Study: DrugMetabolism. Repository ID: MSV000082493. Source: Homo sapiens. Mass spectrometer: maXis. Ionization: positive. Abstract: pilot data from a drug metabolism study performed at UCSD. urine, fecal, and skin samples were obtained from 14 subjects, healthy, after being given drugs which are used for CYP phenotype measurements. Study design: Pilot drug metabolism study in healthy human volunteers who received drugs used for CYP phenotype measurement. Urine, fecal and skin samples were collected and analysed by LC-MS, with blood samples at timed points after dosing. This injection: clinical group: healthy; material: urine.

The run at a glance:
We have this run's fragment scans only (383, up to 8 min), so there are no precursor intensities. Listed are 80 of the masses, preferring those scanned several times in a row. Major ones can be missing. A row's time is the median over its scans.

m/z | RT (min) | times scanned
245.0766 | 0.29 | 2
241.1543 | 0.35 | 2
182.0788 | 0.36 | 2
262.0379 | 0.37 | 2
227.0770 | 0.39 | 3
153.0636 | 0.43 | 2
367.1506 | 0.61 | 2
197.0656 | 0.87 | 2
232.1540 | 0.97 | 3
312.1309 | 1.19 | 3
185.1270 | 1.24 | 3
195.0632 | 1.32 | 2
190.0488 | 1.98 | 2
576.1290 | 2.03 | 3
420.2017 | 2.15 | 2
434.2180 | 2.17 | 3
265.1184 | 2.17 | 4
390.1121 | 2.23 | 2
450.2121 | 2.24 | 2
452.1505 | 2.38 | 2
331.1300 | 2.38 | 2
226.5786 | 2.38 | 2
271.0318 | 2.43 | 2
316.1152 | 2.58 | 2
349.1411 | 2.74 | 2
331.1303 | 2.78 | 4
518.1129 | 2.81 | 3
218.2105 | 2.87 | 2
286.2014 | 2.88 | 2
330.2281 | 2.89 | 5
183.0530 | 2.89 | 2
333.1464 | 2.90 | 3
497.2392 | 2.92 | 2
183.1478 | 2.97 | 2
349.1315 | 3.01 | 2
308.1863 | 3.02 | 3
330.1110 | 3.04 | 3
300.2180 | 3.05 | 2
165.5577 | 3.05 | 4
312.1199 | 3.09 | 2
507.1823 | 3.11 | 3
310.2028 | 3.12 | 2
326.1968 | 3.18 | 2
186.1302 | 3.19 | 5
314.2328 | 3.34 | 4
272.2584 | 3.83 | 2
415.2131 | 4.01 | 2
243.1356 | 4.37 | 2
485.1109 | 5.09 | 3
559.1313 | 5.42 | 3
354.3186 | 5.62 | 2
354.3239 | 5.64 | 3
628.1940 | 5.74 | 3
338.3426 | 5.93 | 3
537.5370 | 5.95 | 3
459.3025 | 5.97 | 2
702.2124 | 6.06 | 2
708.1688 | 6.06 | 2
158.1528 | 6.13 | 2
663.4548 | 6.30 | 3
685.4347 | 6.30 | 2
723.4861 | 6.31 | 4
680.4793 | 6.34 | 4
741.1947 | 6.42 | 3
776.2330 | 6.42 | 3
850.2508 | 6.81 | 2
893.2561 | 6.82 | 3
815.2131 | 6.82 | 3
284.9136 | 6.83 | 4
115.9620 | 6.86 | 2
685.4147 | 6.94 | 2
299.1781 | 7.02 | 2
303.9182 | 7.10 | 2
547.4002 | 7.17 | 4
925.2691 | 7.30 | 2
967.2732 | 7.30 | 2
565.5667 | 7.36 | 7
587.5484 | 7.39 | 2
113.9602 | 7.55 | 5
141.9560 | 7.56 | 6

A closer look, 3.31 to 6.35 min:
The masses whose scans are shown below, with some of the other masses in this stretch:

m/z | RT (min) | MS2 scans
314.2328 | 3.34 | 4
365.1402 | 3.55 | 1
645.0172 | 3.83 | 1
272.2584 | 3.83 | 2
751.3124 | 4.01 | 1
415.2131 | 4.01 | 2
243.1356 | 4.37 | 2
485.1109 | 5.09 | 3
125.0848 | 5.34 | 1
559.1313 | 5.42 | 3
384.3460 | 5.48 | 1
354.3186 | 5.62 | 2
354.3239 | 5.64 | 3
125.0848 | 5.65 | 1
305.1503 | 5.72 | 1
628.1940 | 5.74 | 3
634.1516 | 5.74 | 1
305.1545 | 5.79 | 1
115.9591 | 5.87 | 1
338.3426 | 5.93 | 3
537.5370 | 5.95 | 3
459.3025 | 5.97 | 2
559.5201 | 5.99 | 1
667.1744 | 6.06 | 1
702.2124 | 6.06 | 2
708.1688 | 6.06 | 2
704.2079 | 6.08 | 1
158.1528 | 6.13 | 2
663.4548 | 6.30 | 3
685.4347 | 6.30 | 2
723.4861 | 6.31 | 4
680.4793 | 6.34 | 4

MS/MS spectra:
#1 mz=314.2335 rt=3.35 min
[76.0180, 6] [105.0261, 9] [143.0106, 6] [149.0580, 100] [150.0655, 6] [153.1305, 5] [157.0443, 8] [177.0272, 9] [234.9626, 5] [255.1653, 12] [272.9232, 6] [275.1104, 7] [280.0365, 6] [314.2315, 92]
Tentative composition C17H32NO4+. Class: Fatty Acyls. This scan alone may not settle the call.
Peaks:
- 149.0580 C9H9O2+
- 314.2315 C17H32NO4+ precursor

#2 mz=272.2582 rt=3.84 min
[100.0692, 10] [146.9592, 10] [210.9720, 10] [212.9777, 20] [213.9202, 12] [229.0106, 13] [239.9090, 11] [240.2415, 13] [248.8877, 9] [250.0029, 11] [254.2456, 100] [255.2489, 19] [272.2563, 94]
Tentative composition C16H34NO2+.

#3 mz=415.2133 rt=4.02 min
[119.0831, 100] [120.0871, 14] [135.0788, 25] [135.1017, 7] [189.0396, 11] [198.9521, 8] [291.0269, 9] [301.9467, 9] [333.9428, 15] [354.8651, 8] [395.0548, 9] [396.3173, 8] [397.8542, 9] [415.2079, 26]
Composition C24H31O6+; not identified further. This scan alone may not settle the call. Some main peaks are unassigned, so the spectrum may be mixed.

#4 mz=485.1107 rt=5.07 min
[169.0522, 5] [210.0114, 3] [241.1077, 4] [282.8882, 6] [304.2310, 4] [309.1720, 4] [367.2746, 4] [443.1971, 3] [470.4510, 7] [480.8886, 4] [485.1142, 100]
Tentative composition C23H21F3N2NaO3S+. Another ion of the same compound would help confirm this.

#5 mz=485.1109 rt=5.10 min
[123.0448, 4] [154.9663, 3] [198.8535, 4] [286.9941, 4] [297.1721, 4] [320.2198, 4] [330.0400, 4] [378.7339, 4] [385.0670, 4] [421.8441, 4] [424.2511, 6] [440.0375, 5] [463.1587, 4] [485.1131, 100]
Tentative composition C23H21F3N2NaO3S+. Another ion of the same compound would help confirm this.

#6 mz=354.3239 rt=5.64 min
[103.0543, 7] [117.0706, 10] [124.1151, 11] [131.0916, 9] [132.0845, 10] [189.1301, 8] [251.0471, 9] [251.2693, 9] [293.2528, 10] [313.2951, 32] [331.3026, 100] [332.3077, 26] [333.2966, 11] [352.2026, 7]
Low-mass fragments fit 103.0543 C8H7+. No formula scored well. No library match.

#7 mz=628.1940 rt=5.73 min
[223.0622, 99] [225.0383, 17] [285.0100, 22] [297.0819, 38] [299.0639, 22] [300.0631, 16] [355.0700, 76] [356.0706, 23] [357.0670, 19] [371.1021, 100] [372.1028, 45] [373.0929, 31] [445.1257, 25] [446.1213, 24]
Likely siloxane background ion.

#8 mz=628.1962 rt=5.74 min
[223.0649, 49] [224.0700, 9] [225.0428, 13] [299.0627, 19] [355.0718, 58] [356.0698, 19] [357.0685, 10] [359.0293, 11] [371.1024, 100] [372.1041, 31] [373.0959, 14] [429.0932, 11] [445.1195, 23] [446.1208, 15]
Likely siloxane background ion.

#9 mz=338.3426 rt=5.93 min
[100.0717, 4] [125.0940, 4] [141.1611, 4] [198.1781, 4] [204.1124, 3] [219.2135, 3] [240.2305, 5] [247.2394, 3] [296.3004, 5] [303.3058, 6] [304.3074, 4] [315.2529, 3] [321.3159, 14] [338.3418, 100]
Tentative composition C22H44NO+.

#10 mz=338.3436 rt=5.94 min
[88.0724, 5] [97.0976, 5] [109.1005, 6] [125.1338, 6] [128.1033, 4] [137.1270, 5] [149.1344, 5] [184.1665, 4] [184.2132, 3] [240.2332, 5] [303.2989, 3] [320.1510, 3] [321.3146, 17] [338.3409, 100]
A weak lead: FA 22:1 amide, C22H43NO, [M+H]+.

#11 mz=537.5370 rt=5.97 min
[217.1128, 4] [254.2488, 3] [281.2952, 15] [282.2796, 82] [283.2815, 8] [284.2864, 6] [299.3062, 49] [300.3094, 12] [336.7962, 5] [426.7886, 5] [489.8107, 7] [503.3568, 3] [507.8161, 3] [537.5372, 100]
Tentatively N-[2-(hexadecanoylamino)ethyl]hexadecanamide, CCCCCCCCCCCCCCCC(=O)NCCNC(=O)CCCCCCCCCCCCCCC or a related isomer (C34H68N2O2, [M+H]+). Class: Fatty Acyls. This scan alone may not settle the call.
Peaks:
- 281.2952 C18H37N2+
- 282.2796 C18H36NO+
- 299.3062 C18H39N2O+
- 537.5372 C34H69N2O2+ precursor

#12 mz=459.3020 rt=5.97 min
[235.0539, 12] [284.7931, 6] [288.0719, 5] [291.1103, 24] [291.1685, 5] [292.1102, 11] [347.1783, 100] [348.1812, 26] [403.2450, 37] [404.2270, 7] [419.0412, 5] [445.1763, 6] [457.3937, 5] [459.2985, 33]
Likely formula C28H43O3P ([M+H]+, ion C28H44O3P+). Class: Benzene and substituted derivatives. This scan alone may not settle the call.
Peaks:
- 291.1103 C16H20O3P+
- 347.1783 C20H28O3P+
- 459.2985 C28H44O3P+ precursor
Ranked candidates for C28H43O3P [M+H]+:
- bis(2,4-ditert-butylphenyl) hydrogen phosphite, CC(C)(C)c1ccc(OP(O)Oc2ccc(C(C)(C)C)cc2C(C)(C)C)c(C(C)(C)C)c1, p=0.48
- bis(2,6-ditert-butylphenyl) hydrogen phosphite, CC(C)(C)c1cccc(C(C)(C)C)c1OP(O)Oc1c(C(C)(C)C)cccc1C(C)(C)C, p=0.03
- none of these, p=0.49

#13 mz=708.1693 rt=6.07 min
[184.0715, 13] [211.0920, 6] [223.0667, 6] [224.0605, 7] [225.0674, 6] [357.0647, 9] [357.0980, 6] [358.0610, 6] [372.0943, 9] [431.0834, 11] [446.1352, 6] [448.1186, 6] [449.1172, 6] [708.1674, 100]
No formula scored well. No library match.

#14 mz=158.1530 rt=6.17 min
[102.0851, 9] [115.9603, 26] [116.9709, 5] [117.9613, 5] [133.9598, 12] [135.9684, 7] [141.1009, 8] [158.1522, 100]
Tentative composition C9H20NO+. This scan alone may not settle the call.

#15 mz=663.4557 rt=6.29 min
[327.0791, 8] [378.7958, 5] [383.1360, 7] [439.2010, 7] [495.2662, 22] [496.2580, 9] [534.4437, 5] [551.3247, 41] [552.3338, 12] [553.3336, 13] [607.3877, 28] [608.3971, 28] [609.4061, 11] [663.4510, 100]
Tentatively Tris(2,4-di-tert-butylphenyl)phosphate, CC(C)(C)c1ccc(OP(=O)(Oc2ccc(C(C)(C)C)cc2C(C)(C)C)Oc2ccc(C(C)(C)C)cc2C(C)(C)C)c(C(C)(C)C)c1 or a related isomer (C42H63O4P, [M+H]+). Class: Organic phosphoric acids and derivatives.
Peaks:
- 383.1360 C22H24O4P+
- 439.2010 C26H32O4P+
- 495.2662 C30H40O4P+
- 551.3247 C34H48O4P+
- 607.3877 C38H56O4P+ (C4H8 lost)
- 609.4061 C38H58O4P+ (C4H6 lost)
- 663.4510 C42H64O4P+ precursor
Ranked candidates for C42H63O4P [M+H]+:
- Tris(2,4-di-tert-butylphenyl)phosphate, CC(C)(C)c1ccc(OP(=O)(Oc2ccc(C(C)(C)C)cc2C(C)(C)C)Oc2ccc(C(C)(C)C)cc2C(C)(C)C)c(C(C)(C)C)c1, p=0.45
- tris(2,6-ditert-butylphenyl) phosphate, CC(C)(C)c1cccc(C(C)(C)C)c1OP(=O)(Oc1c(C(C)(C)C)cccc1C(C)(C)C)Oc1c(C(C)(C)C)cccc1C(C)(C)C, p=0.04
- none of these, p=0.51

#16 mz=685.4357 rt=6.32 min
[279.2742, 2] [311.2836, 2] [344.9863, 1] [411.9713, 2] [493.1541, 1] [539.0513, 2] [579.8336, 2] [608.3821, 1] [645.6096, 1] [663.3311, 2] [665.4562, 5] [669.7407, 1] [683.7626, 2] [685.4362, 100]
Appears at about the same time as scan 15, and the two masses fit one molecule, C42H63O4P, as [M+H]+ there and [M+Na]+ here. So this ion is probably C42H63NaO4P+.

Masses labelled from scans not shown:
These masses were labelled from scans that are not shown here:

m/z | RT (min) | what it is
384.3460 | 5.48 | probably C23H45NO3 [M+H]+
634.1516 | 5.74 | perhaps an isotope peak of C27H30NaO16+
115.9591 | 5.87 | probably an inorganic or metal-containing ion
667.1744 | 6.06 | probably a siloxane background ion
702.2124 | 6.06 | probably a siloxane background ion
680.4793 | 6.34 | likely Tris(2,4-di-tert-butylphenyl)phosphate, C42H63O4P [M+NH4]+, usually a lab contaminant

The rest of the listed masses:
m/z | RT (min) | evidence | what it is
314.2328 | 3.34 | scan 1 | tentatively C17H32NO4+
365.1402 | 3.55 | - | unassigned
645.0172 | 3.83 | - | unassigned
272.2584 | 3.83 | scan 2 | tentatively C16H34NO2+
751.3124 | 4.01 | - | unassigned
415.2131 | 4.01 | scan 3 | probably C24H31O6+ (the spectrum may be mixed)
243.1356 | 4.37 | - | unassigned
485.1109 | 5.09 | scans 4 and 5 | tentatively C23H21F3N2NaO3S+
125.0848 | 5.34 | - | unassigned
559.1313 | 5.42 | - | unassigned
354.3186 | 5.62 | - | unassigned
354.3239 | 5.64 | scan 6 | unassigned
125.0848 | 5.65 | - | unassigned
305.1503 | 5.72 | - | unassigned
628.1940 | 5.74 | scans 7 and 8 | probably a siloxane background ion
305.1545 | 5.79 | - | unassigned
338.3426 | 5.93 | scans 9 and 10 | tentatively FA 22:1 amide, C22H43NO [M+H]+, usually a lab contaminant
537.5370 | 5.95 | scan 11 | tentatively N-[2-(hexadecanoylamino)ethyl]hexadecanamide or an isomer, C34H68N2O2 [M+H]+, usually a lab contaminant
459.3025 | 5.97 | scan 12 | probably C28H43O3P [M+H]+
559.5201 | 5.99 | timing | probably [M+Na]+ of the molecule that gives 537.5370 (tentatively N-[2-(hexadecanoylamino)ethyl]hexadecanamide or an isomer), usually a lab contaminant
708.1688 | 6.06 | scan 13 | unassigned
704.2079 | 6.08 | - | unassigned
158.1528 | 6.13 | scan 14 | tentatively C9H20NO+
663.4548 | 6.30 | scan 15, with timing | probably [M+H]+ of the molecule that gives 680.4793 (likely Tris(2,4-di-tert-butylphenyl)phosphate), usually a lab contaminant
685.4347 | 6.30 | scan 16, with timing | probably [M+Na]+ of the molecule that gives 680.4793 (likely Tris(2,4-di-tert-butylphenyl)phosphate), usually a lab contaminant
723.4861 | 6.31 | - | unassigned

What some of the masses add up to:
- At 5.95 min, 2 masses probably come from one molecule, tentatively N-[2-(hexadecanoylamino)ethyl]hexadecanamide or an isomer (C34H68N2O2), usually a lab contaminant: 537.5370 [M+H]+ and 559.5201 [M+Na]+.
- At 6.34 min, 3 masses probably come from one molecule, likely Tris(2,4-di-tert-butylphenyl)phosphate (C42H63O4P), usually a lab contaminant: 680.4793 [M+NH4]+, 663.4548 [M+H]+ and 685.4347 [M+Na]+.